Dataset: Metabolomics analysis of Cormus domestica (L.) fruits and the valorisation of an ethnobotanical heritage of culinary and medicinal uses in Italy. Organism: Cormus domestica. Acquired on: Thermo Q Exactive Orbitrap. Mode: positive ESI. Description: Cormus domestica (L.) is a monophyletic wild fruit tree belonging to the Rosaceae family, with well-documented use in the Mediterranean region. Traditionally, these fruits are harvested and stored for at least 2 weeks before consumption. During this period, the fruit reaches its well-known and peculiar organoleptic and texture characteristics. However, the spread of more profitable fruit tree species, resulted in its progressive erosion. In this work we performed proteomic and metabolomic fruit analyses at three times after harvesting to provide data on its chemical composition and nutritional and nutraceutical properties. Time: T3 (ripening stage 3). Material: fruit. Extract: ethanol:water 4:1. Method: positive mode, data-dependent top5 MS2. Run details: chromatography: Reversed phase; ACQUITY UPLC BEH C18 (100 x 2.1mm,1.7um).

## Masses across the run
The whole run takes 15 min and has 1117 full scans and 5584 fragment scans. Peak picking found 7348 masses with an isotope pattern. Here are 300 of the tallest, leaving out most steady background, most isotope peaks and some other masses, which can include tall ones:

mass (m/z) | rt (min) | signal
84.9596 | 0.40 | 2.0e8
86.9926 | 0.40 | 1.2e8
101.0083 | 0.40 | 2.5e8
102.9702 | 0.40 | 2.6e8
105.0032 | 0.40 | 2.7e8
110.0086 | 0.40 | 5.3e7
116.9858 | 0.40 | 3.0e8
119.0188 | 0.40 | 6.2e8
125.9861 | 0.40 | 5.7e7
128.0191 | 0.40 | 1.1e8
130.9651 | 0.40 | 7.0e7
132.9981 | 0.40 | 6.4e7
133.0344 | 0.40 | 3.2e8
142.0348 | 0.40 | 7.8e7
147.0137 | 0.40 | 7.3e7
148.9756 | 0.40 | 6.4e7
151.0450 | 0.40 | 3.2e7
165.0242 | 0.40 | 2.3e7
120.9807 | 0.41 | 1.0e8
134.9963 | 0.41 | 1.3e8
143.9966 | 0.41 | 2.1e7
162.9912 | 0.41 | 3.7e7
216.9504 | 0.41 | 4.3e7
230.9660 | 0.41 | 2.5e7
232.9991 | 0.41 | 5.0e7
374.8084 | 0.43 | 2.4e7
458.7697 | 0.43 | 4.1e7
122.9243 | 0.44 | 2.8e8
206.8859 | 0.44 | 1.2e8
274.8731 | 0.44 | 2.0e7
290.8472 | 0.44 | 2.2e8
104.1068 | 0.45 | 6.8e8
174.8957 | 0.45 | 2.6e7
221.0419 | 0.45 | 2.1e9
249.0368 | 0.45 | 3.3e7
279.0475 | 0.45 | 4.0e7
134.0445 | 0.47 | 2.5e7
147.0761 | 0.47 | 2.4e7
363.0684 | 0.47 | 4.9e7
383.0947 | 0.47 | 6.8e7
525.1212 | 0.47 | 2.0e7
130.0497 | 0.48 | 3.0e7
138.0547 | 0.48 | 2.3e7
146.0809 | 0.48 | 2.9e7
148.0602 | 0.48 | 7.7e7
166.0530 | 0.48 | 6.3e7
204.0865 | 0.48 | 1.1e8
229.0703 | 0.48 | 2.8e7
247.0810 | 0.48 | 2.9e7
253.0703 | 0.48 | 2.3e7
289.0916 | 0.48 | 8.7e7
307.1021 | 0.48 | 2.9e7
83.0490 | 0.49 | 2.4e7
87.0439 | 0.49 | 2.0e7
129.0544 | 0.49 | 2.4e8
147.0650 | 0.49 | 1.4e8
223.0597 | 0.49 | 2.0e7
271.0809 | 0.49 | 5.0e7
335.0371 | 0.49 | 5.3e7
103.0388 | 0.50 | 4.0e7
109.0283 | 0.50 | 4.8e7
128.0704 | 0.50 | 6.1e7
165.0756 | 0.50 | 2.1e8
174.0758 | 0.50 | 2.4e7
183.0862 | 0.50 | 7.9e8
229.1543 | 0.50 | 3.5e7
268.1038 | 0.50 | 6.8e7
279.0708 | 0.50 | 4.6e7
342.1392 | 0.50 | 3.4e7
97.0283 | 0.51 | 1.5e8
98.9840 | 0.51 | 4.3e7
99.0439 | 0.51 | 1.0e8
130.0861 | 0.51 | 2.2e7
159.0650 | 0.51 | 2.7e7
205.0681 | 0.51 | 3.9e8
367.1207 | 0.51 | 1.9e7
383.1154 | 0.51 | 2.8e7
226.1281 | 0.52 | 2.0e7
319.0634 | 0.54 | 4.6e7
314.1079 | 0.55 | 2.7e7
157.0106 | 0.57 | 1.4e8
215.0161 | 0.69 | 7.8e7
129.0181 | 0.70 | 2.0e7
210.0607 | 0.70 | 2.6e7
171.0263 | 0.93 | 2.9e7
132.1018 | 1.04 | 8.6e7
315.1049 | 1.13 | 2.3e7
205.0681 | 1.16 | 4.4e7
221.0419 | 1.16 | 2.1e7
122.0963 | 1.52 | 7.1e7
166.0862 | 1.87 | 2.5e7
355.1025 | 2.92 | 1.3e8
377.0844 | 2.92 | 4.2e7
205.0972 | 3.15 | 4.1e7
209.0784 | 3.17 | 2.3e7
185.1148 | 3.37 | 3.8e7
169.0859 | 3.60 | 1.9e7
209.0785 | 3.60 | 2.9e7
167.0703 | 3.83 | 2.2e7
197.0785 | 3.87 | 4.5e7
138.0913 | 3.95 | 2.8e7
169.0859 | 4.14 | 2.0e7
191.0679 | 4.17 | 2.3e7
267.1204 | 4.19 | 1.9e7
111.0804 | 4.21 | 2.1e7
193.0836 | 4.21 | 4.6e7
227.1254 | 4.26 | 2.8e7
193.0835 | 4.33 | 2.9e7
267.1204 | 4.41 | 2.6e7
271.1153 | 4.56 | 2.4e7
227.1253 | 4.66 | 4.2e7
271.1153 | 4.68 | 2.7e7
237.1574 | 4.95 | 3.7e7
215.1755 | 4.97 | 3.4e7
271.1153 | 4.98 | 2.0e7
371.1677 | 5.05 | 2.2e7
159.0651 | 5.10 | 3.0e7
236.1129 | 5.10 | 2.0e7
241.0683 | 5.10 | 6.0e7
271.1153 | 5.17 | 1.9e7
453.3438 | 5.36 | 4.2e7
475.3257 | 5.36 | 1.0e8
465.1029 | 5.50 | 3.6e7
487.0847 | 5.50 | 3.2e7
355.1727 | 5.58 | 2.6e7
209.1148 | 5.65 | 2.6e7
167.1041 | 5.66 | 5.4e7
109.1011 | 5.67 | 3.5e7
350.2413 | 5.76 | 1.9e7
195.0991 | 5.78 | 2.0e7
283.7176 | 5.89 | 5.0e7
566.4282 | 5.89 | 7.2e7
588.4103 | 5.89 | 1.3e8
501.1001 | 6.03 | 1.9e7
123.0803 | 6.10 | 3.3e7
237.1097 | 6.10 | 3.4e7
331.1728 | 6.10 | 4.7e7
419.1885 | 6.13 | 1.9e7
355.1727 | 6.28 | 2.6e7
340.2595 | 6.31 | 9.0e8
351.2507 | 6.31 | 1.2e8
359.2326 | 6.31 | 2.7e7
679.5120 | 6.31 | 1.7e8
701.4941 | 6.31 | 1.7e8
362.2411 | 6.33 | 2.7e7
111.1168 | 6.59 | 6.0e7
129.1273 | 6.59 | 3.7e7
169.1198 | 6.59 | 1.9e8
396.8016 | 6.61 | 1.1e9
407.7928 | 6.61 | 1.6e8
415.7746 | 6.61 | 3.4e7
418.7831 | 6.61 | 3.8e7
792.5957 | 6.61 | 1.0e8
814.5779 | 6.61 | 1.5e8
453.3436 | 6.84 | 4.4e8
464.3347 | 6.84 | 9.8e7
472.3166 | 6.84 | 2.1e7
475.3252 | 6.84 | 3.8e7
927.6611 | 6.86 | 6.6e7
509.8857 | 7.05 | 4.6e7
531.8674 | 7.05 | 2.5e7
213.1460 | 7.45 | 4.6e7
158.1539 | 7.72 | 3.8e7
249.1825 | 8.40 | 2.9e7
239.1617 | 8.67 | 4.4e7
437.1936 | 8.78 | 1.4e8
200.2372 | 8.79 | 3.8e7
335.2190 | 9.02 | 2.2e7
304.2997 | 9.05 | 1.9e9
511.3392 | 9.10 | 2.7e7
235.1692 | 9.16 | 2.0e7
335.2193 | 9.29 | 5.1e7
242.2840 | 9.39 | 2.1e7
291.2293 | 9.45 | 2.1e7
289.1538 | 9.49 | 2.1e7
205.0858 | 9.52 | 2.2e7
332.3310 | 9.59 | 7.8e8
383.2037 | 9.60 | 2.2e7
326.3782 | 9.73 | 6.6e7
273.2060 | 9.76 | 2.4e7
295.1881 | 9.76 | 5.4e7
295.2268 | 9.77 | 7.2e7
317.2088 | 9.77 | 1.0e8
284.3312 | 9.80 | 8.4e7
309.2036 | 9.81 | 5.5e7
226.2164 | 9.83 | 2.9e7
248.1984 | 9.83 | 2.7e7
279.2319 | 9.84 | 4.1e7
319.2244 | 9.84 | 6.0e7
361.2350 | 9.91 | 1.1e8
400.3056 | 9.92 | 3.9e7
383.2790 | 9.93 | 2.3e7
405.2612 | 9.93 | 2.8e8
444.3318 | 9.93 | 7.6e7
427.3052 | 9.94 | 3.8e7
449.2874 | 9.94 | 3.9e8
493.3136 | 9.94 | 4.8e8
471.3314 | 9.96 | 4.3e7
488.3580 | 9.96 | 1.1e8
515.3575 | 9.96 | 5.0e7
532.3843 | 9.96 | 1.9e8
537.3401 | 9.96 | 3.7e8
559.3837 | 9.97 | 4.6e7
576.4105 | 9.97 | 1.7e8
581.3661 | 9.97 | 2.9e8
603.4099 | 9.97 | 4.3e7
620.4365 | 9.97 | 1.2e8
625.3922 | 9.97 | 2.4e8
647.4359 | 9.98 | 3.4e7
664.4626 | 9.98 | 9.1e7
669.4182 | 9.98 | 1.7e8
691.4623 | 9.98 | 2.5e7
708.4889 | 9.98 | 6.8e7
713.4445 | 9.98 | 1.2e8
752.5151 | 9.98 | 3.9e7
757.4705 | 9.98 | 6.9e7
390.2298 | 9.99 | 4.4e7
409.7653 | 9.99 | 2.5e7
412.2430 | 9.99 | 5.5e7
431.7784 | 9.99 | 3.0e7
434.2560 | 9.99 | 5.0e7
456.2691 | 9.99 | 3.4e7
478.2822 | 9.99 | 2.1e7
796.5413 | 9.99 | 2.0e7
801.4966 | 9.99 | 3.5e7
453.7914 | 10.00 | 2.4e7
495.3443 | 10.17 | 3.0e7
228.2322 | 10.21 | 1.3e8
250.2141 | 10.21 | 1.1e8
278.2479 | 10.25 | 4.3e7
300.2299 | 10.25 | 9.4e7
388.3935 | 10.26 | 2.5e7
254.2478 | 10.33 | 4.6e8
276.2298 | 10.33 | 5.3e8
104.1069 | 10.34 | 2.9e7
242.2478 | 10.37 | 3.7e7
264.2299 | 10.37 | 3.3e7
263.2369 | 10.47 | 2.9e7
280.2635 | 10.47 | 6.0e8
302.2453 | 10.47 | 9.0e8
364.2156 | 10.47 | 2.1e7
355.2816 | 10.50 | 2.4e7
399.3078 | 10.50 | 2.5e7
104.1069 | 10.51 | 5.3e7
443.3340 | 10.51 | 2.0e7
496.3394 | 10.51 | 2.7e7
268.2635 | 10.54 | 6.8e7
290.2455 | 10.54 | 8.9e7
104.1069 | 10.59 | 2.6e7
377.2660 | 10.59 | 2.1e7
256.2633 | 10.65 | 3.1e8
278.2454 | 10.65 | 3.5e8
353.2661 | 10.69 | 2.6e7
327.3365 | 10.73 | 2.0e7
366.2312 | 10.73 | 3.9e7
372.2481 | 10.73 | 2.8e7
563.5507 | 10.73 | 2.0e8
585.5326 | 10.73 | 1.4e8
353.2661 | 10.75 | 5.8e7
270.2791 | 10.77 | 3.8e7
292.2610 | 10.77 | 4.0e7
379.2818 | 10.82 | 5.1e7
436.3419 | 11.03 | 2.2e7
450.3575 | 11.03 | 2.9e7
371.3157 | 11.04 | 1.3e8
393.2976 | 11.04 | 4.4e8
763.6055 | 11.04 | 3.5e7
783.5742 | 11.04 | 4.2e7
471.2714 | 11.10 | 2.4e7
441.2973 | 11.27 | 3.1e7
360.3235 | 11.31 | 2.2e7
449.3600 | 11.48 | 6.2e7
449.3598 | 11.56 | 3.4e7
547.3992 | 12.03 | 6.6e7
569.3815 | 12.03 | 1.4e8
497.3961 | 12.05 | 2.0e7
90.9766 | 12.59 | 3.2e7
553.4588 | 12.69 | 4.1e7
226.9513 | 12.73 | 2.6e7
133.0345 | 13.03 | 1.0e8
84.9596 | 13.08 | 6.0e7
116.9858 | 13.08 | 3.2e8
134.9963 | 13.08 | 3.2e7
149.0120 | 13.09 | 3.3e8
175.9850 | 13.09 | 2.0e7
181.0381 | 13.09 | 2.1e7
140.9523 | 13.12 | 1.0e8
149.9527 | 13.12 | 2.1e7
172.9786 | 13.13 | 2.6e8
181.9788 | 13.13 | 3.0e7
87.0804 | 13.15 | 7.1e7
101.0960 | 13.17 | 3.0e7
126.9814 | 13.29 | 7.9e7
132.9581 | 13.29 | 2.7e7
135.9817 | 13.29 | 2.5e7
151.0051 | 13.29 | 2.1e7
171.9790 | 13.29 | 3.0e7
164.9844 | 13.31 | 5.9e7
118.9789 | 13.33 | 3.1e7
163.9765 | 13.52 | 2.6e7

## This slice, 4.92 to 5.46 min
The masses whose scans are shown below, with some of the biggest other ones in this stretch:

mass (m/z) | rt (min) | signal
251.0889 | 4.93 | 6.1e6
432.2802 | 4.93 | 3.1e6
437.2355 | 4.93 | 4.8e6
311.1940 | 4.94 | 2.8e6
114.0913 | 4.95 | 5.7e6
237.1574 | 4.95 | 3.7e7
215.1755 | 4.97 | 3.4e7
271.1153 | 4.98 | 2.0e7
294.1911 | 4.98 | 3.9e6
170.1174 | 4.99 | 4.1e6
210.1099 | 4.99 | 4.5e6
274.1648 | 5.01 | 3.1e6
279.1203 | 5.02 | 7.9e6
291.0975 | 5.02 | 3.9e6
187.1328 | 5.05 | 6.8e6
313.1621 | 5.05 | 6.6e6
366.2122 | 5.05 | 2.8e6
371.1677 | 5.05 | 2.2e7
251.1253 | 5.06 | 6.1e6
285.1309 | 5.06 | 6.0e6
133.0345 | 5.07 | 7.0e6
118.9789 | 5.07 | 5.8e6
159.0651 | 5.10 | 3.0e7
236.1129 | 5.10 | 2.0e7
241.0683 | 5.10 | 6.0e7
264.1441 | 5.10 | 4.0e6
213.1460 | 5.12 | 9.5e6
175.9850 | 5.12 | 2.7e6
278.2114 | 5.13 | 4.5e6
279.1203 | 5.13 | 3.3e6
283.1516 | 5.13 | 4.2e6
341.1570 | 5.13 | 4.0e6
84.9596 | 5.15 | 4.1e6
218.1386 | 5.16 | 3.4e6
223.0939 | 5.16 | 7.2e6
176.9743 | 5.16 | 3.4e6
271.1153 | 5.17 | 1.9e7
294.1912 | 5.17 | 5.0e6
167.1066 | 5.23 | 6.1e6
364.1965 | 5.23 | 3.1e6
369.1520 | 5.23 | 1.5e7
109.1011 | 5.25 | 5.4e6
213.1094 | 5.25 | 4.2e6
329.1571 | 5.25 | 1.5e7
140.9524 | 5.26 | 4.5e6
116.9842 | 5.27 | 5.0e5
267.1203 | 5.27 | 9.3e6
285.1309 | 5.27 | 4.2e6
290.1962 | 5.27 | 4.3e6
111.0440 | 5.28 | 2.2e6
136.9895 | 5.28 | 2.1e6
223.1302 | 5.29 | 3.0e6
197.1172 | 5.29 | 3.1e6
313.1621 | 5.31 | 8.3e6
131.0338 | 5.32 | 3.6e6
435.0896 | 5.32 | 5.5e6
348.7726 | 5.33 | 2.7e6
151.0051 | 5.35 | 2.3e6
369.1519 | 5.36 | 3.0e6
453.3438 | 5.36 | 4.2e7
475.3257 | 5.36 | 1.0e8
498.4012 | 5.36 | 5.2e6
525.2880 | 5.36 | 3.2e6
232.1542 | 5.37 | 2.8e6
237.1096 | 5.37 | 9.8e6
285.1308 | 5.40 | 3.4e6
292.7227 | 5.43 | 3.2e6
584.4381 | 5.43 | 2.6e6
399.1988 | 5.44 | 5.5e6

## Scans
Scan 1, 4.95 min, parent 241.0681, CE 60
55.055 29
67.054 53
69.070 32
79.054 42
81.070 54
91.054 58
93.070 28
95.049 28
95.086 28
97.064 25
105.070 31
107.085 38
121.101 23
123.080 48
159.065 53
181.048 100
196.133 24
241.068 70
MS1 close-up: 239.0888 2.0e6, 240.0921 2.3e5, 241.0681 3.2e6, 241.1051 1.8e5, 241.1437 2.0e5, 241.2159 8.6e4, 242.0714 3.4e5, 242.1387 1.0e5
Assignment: [M+Na]+ of C9H14O6; a weak lead is triacetin, CC(=O)OCC(COC(C)=O)OC(C)=O or something close to it. Confidence 0.59.
Assigned peaks:
241.068: C9H14NaO6+ precursor
181.048: C7H10NaO4+ loss of C2H4O2
159.065: C7H11O4+ loss of C2H3NaO2
123.080: C8H11O+
105.070: C8H9+
97.064: C6H9O+
95.086: C7H11+
95.049: C6H7O+
93.070: C7H9+
91.054: C7H7+
81.070: C6H9+
79.054: C6H7+
69.070: C5H9+
67.054: C5H7+
55.055: C4H7+
Ranked candidates for C9H14O6 [M+Na]+:
triacetin, CC(=O)OCC(COC(C)=O)OC(C)=O, p=28%
something else, p=72%

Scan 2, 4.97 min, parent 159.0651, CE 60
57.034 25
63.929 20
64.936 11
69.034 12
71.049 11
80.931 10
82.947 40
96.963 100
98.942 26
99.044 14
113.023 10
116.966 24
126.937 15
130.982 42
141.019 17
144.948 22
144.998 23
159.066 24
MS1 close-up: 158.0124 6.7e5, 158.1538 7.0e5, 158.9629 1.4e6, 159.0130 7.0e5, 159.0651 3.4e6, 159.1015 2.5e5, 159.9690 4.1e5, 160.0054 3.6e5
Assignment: Elutes with scan 1, which has this ion among its fragments, so it may be a piece broken off in the ion source. Going by this scan only: Ion formula probably C7H11O4+. Possibly formed in the source. Some main peaks are unassigned, so the spectrum may be mixed.

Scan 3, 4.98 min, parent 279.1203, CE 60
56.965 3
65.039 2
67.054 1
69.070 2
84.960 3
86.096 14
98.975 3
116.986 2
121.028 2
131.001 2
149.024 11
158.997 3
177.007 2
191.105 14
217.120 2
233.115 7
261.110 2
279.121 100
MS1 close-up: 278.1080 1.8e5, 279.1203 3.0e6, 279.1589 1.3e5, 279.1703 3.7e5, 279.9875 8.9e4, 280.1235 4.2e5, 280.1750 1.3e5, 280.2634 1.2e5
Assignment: Losses from the precursor: H2O to 261.110, CH2O2 to 233.115. Fragments with one fitting formula: 86.096 C5H12N+, 69.070 C5H9+, 67.054 C5H7+, 65.039 C5H5+. Often a marker: 86.096 (leucine or isoleucine immonium); isomers are possible. No confident formula. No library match.

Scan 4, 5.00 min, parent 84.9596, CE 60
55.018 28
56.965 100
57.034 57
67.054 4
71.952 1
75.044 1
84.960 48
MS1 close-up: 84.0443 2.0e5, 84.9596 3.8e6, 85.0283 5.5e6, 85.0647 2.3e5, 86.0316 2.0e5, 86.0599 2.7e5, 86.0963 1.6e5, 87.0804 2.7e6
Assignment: Reads as inorganic or metal-containing ion. Confidence 0.80. The spectrum may be mixed.

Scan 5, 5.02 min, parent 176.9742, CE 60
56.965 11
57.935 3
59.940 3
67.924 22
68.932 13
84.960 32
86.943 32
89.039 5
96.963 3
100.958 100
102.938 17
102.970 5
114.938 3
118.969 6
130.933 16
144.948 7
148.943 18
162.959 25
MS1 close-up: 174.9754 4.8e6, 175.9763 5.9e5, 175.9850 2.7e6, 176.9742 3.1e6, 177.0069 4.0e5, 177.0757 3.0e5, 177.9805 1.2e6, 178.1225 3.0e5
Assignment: Reads as inorganic or metal-containing ion. Confidence 0.80.

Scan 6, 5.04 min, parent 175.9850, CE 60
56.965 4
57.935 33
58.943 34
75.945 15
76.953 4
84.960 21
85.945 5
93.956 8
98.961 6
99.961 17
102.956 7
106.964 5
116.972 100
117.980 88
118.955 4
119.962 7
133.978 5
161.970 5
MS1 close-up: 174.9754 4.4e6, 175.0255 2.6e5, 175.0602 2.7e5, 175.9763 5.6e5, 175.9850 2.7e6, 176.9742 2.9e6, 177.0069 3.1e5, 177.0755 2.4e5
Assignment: Reads as inorganic or metal-containing ion. Confidence 0.80.

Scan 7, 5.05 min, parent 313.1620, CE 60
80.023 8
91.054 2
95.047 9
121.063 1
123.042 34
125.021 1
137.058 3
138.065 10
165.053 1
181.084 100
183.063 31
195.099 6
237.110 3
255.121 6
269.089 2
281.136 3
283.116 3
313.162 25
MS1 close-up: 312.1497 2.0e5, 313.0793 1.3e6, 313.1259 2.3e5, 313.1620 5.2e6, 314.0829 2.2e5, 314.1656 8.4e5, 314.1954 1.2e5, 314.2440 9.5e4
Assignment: Ion C14H26NaO6+, likely [M+Na]+ of C14H26O6; structure open. Confidence 0.89.
Assigned peaks:
313.162: C14H26NaO6+ precursor
255.121: C11H20NaO5+ loss of C3H6O
195.099: C9H16NaO3+
183.063: C7H12NaO4+
181.084: C8H14NaO3+
123.042: C5H8NaO2+
95.047: C4H8NaO+

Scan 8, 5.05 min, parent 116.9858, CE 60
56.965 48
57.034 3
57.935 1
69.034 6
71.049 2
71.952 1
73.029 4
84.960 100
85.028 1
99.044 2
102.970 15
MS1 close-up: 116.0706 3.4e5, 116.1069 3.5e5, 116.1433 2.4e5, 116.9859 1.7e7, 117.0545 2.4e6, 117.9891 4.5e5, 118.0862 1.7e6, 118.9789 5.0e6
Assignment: Reads as inorganic or metal-containing ion. Confidence 0.80.

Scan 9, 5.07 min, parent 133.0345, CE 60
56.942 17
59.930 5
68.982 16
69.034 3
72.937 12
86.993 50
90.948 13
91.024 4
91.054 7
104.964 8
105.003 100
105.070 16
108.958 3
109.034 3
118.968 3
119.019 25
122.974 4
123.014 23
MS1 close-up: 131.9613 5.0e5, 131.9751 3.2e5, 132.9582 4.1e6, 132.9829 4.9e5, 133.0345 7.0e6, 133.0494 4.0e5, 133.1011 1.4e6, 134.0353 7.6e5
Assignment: Probably not a sample metabolite as such: magnesium adduct ion, MgC3H9O4+. Confidence 0.97. The spectrum may be mixed.

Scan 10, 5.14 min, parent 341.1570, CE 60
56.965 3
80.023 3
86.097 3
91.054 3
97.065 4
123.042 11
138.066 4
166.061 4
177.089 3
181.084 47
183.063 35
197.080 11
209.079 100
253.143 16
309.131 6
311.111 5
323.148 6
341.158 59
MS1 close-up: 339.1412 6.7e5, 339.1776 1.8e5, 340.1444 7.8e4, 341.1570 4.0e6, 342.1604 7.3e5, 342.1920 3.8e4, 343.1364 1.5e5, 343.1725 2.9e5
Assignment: Ion C15H26NaO7+, likely [M+Na]+ of C15H26O7; structure open. Confidence 0.76.
Assigned peaks:
341.158: C15H26NaO7+ precursor
323.148: C15H24NaO6+ loss of H2O
311.111: C13H20NaO7+ loss of C2H6
309.131: C14H22NaO6+ loss of CH4O
253.143: C14H21O4+
209.079: C9H14NaO4+
197.080: C8H14NaO4+
183.063: C7H12NaO4+
181.084: C8H14NaO3+
123.042: C5H8NaO2+

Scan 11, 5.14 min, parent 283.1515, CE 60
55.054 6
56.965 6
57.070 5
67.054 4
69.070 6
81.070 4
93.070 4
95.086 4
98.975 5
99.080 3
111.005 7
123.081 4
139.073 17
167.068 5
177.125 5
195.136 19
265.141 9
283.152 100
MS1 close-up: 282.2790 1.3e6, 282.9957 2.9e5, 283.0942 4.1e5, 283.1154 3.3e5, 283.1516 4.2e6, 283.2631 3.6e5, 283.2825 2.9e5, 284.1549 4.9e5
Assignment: Ion C13H24NaO5+, likely [M+Na]+ of C13H24O5; structure open. Confidence 0.75.
Assigned peaks:
283.152: C13H24NaO5+ precursor
265.141: C13H22NaO4+ loss of H2O
195.136: C10H20NaO2+ loss of C3H4O3
177.125: C10H18NaO+
167.068: C7H12NaO3+
139.073: C6H12NaO2+
123.081: C8H11O+
111.005: C3H4NaO3+
99.080: C6H11O+
95.086: C7H11+
93.070: C7H9+
81.070: C6H9+
69.070: C5H9+
67.054: C5H7+
57.070: C4H9+
55.054: C4H7+

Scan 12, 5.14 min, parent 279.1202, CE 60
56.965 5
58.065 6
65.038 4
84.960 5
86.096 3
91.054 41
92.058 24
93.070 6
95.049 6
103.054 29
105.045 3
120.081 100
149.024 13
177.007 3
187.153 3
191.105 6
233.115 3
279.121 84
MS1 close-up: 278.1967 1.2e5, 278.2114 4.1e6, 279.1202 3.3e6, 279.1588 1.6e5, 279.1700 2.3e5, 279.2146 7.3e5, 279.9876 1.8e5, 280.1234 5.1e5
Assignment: Fragments with one fitting formula: 120.081 C8H10N+, 103.054 C8H7+, 95.049 C6H7O+, 93.070 C7H9+, 91.054 C7H7+, 58.065 C3H8N+. Often a marker: 120.081 (phenylalanine immonium), 91.054 (benzyl or tropylium); isomers are possible. No confident formula. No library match.

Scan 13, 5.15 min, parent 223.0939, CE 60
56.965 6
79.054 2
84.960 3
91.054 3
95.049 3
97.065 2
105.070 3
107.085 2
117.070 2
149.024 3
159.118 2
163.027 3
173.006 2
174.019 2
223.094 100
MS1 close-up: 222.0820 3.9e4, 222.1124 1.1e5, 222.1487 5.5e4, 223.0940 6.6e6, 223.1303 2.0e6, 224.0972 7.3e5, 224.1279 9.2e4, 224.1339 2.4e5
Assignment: Ion formula C10H16NaO4+; adduct and structure open. Another ion of the same compound would help confirm this.

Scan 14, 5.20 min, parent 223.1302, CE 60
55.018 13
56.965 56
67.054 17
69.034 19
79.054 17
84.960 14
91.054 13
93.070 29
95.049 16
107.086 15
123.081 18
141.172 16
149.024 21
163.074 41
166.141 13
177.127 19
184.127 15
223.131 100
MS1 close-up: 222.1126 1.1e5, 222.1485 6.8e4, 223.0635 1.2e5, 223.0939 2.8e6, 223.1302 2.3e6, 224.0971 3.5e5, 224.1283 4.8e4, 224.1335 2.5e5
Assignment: Ion formula probably C11H20NaO3+. This scan alone may not settle the call. Confidence 0.79. The spectrum may be mixed.
Assigned peaks:
223.131: C11H20NaO3+ precursor
163.074: C8H12NaO2+ loss of C3H8O
123.081: C8H11O+
107.086: C8H11+
95.049: C6H7O+
93.070: C7H9+
91.054: C7H7+
79.054: C6H7+
69.034: C4H5O+
67.054: C5H7+
55.018: C3H3O+

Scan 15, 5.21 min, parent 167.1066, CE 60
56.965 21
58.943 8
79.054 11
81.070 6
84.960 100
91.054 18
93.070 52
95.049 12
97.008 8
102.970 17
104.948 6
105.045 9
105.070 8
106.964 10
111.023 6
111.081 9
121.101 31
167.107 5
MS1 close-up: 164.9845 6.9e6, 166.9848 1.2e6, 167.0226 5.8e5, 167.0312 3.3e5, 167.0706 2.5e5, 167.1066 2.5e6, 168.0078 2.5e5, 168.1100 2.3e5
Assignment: Ion formula probably C10H15O2+. The call may need more than this one scan. Some main peaks are unassigned, so the spectrum may be mixed. The spectrum may be mixed.

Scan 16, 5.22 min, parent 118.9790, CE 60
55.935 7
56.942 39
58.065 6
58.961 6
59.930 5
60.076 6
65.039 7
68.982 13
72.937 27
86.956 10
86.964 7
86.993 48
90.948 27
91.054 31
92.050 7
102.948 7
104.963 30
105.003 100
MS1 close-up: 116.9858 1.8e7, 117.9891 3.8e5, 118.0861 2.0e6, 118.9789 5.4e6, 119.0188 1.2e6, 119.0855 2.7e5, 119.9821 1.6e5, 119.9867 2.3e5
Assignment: Losses from the precursor: C2H4 to 90.948, C2H6O to 72.937. No confident formula. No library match.

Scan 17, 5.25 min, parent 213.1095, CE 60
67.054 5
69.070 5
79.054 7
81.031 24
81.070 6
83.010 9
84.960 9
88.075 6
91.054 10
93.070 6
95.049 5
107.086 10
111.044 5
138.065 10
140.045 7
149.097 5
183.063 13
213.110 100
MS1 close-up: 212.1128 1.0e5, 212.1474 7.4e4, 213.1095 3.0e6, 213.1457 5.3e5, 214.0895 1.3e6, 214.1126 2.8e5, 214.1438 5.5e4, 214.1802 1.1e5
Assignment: Ion formula probably C9H18NaO4+. Confidence 0.54.
Assigned peaks:
213.110: C9H18NaO4+ precursor
183.063: C7H12NaO4+ loss of C2H6
111.044: C6H7O2+
107.086: C8H11+
95.049: C6H7O+
93.070: C7H9+
91.054: C7H7+
83.010: C2H4NaO2+
81.070: C6H9+
81.031: C3H6NaO+
79.054: C6H7+
69.070: C5H9+
67.054: C5H7+

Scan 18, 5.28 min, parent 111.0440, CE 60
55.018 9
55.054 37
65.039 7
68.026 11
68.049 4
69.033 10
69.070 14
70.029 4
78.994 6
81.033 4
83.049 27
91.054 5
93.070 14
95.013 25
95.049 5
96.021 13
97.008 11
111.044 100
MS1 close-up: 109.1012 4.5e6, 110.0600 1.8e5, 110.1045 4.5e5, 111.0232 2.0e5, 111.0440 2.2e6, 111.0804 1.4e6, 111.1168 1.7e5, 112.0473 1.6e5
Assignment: Ion C6H7O2+, likely [M+H]+ of C6H6O2; structure open. Confidence 0.85.
Assigned peaks:
111.044: C6H7O2+ precursor
96.021: C5H4O2+•
95.013: C5H3O2+ loss of CH4
83.049: C5H7O+ loss of CO
81.033: C5H5O+ loss of CH2O
69.033: C4H5O+ loss of C2H2O
65.039: C5H5+ loss of CH2O2
55.054: C4H7+ loss of C2O2
55.018: C3H3O+ loss of C3H4O
Ranked candidates for C6H6O2 [M+H]+:
2-Acetylfuran, CC(=O)c1ccco1, p=6%
Hydroquinone, Oc1ccc(O)cc1, p=6%
Resorcinol, Oc1cccc(O)c1, p=6%
Catechol, Oc1ccccc1O, p=4%
something else, p=78%

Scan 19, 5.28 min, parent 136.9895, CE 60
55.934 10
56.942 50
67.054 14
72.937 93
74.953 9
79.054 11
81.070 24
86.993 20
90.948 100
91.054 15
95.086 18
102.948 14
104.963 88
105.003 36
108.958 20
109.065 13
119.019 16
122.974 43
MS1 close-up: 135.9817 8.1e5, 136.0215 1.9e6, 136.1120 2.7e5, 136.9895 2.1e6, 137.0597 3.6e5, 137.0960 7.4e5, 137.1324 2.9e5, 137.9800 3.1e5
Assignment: Reads as inorganic or metal-containing ion. Confidence 0.80. The spectrum may be mixed.

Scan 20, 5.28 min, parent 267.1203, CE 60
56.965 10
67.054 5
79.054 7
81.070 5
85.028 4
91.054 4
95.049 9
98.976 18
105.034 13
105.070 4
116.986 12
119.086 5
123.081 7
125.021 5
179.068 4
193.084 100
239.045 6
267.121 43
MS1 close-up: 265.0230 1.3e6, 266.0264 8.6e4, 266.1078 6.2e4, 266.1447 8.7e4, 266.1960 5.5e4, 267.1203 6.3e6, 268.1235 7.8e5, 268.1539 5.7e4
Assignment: Ion C12H20NaO5+, likely [M+Na]+ of C12H20O5; structure open. Confidence 0.85.
Assigned peaks:
267.121: C12H20NaO5+ precursor
193.084: C9H14NaO3+ loss of C3H6O2
125.021: C4H6NaO3+
123.081: C8H11O+
119.086: C9H11+
105.034: C7H5O+
95.049: C6H7O+
91.054: C7H7+
81.070: C6H9+
79.054: C6H7+
67.054: C5H7+

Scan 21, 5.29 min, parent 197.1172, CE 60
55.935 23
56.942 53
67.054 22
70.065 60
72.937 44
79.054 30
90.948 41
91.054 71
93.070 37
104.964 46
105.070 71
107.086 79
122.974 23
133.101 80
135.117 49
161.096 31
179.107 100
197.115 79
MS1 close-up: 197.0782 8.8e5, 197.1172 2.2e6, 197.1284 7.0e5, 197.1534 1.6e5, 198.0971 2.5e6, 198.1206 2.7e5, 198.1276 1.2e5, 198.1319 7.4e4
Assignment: Losses from the precursor: H2O to 179.107, 2 H2O to 161.096, CH2O2 + H2O to 133.101. Fragments with one fitting formula: 135.117 C10H15+, 133.101 C10H13+, 107.086 C8H11+, 105.070 C8H9+, 93.070 C7H9+, 91.054 C7H7+, 79.054 C6H7+, 67.054 C5H7+. Often a marker: 91.054 (benzyl or tropylium); isomers are possible. No confident formula. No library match.

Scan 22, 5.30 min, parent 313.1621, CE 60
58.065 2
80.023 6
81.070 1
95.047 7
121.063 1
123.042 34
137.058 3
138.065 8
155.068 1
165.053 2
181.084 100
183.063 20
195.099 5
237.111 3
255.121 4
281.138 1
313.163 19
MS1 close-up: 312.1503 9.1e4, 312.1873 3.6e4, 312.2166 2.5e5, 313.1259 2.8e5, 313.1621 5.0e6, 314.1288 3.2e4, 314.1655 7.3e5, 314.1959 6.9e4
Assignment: Ion C14H26NaO6+, likely [M+Na]+ of C14H26O6; structure open. Confidence 0.89.
Assigned peaks:
313.163: C14H26NaO6+ precursor
195.099: C9H16NaO3+
183.063: C7H12NaO4+
181.084: C8H14NaO3+
123.042: C5H8NaO2+
95.047: C4H8NaO+

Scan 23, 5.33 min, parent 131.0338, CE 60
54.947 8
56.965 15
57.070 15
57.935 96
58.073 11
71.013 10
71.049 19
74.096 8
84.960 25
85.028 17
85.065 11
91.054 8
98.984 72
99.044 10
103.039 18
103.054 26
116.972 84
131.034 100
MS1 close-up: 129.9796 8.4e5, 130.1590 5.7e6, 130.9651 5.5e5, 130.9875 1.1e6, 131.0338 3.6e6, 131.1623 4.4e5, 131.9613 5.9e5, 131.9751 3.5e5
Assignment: Ion formula probably C5H7O4+. Some main peaks are unassigned, so the spectrum may be mixed.

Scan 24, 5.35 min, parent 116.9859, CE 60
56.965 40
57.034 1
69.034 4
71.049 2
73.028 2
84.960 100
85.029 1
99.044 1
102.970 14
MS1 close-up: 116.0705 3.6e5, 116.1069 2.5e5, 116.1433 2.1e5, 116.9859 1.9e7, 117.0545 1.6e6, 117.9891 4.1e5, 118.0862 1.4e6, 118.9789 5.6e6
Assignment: Reads as inorganic or metal-containing ion. Confidence 0.80.

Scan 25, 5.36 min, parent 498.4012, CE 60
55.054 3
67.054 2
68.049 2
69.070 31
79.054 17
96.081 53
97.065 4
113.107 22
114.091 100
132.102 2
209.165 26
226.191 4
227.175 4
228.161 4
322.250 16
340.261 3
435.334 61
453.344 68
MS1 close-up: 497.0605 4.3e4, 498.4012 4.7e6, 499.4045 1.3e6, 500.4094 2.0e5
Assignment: Losses from the precursor: C2H7N to 453.344. Candidate ion formulas, none certain: C26H52N5O4+ 0.59. Top candidate: [M+H]+ of C26H51N5O4. Assuming C26H52N5O4+: fragment formulas: 453.344 C24H45N4O4+, 435.334 C24H43N4O3+, 322.250 C18H32N3O2+, 228.161 C12H22NO3+, 227.175 C12H23N2O2+, 226.191 C12H24N3O+, 209.165 C12H21N2O+, 114.091 C6H12NO+, 113.107 C6H13N2+, 96.081 C6H10N+, 79.054 C6H7+, 69.070 C5H9+. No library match.

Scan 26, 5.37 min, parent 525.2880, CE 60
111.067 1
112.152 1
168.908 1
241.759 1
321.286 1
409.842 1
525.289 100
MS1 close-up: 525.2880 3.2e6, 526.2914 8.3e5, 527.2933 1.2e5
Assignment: Ion formula C22H46NaO12+; adduct and structure open. Another ion of the same compound would help confirm this.

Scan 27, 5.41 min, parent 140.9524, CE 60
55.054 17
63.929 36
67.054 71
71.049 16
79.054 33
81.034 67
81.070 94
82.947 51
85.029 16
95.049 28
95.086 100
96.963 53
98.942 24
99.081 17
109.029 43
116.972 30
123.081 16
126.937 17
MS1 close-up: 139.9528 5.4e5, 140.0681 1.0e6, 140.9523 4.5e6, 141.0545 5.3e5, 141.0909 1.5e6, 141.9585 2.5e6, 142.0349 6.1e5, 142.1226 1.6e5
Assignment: Losses from the precursor: C2H2O to 98.942, CO2 to 96.963. No confident formula. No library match.

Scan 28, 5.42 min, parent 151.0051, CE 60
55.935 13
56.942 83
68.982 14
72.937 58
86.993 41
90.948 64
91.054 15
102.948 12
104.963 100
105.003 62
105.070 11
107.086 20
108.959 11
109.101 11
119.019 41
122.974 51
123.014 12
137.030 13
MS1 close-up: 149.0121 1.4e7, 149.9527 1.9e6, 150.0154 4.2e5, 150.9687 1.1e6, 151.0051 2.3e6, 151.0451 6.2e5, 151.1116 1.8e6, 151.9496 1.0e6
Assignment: Reads as inorganic or metal-containing ion. Confidence 0.80. The spectrum may be mixed.

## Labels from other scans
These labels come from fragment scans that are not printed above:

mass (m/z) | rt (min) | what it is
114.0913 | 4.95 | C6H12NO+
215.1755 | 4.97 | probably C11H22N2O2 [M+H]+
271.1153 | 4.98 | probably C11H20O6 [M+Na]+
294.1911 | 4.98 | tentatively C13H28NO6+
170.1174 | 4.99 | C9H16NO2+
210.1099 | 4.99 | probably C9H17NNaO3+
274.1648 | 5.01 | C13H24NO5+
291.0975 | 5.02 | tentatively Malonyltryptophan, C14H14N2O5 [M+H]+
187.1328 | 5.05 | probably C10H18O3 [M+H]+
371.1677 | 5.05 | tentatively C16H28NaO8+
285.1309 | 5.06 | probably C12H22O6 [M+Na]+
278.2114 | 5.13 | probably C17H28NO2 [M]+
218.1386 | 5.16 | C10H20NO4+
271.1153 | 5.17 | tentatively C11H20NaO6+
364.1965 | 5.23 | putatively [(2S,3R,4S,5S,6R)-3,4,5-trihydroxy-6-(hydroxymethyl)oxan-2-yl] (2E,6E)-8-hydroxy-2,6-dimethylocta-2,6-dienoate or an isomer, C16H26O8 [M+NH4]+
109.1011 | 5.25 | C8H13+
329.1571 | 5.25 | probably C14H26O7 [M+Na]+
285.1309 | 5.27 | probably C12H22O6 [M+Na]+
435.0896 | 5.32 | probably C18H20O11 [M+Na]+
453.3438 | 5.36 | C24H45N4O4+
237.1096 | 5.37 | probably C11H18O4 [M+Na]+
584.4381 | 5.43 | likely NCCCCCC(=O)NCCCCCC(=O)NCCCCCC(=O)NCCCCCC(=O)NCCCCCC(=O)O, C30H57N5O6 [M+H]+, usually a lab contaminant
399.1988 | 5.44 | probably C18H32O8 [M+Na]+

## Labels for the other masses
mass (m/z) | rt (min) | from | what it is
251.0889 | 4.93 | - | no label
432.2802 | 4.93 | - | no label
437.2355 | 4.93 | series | probably an ethoxylated polymer, in a series with steps of C2H4O
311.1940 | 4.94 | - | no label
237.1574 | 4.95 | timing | probably [M+Na]+ of the molecule that gives 215.1755 (C11H22N2O2)
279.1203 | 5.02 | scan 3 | no label
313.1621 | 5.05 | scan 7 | probably C14H26O6 [M+Na]+
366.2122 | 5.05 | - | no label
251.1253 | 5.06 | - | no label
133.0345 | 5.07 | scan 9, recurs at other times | probably a magnesium adduct ion (perhaps background, or a peak's tail)
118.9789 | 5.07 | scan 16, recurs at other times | no label (perhaps background, or a peak's tail)
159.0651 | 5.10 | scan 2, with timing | C7H11O4+, probably an in-source fragment of the molecule that gives 241.0683 (tentatively triacetin or an isomer)
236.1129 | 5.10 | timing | probably [M+NH4]+ of the molecule that gives 241.0683 (tentatively triacetin or an isomer)
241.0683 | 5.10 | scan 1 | tentatively triacetin or an isomer, C9H14O6 [M+Na]+
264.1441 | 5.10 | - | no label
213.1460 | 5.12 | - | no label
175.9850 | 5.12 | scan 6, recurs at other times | probably an inorganic or metal-containing ion (perhaps background, or a peak's tail)
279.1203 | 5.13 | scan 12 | no label
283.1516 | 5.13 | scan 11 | probably C13H24O5 [M+Na]+
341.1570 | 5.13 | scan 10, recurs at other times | probably C15H26O7 [M+Na]+ (perhaps background, or a peak's tail)
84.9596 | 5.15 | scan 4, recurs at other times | probably an inorganic or metal-containing ion (perhaps background, or a peak's tail)
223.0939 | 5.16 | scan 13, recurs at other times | probably C10H16NaO4+ (perhaps background, or a peak's tail)
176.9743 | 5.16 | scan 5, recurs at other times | probably an inorganic or metal-containing ion (perhaps background, or a peak's tail)
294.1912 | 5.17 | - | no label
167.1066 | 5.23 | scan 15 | tentatively C10H15O2+ (the spectrum may be mixed)
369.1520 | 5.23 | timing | probably [M+Na]+ of the molecule that gives 364.1965 (C16H26O8)
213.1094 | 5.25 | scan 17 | tentatively C9H18NaO4+
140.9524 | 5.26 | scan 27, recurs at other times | no label (perhaps background, or a peak's tail)
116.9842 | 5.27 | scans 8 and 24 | probably an inorganic or metal-containing ion
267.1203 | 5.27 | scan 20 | probably C12H20O5 [M+Na]+
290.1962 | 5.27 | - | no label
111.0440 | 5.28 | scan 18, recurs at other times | probably C6H6O2 [M+H]+ (perhaps background, or a peak's tail)
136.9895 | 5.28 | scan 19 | probably an inorganic or metal-containing ion
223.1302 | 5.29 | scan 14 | tentatively C11H20NaO3+ (the spectrum may be mixed)
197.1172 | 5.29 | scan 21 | no label
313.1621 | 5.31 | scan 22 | probably C14H26O6 [M+Na]+
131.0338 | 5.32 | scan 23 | tentatively C5H7O4+ (the spectrum may be mixed)
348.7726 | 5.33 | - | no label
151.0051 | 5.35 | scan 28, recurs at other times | probably an inorganic or metal-containing ion (perhaps background, or a peak's tail)
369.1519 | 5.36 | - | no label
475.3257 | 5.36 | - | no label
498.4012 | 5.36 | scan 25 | no label
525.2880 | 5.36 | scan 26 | probably C22H46NaO12+
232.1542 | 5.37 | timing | probably [M+NH4]+ of the molecule that gives 237.1096 (C11H18O4)
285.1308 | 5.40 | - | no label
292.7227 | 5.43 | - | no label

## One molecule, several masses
- At 4.97 min, 2 masses probably come from one molecule, C11H22N2O2: 215.1755 [M+H]+ and 237.1574 [M+Na]+.
- At 5.10 min, 3 masses probably come from one molecule, tentatively triacetin or an isomer (C9H14O6): 241.0683 [M+Na]+, 236.1129 [M+NH4]+ and 159.0651 fragment.
- At 5.23 min, 2 masses probably come from one molecule, putatively [(2S,3R,4S,5S,6R)-3,4,5-trihydroxy-6-(hydroxymethyl)oxan-2-yl] (2E,6E)-8-hydroxy-2,6-dimethylocta-2,6-dienoate or an isomer (C16H26O8): 364.1965 [M+NH4]+ and 369.1520 [M+Na]+.
- At 5.37 min, 2 masses probably come from one molecule, C11H18O4: 237.1096 [M+Na]+ and 232.1542 [M+NH4]+.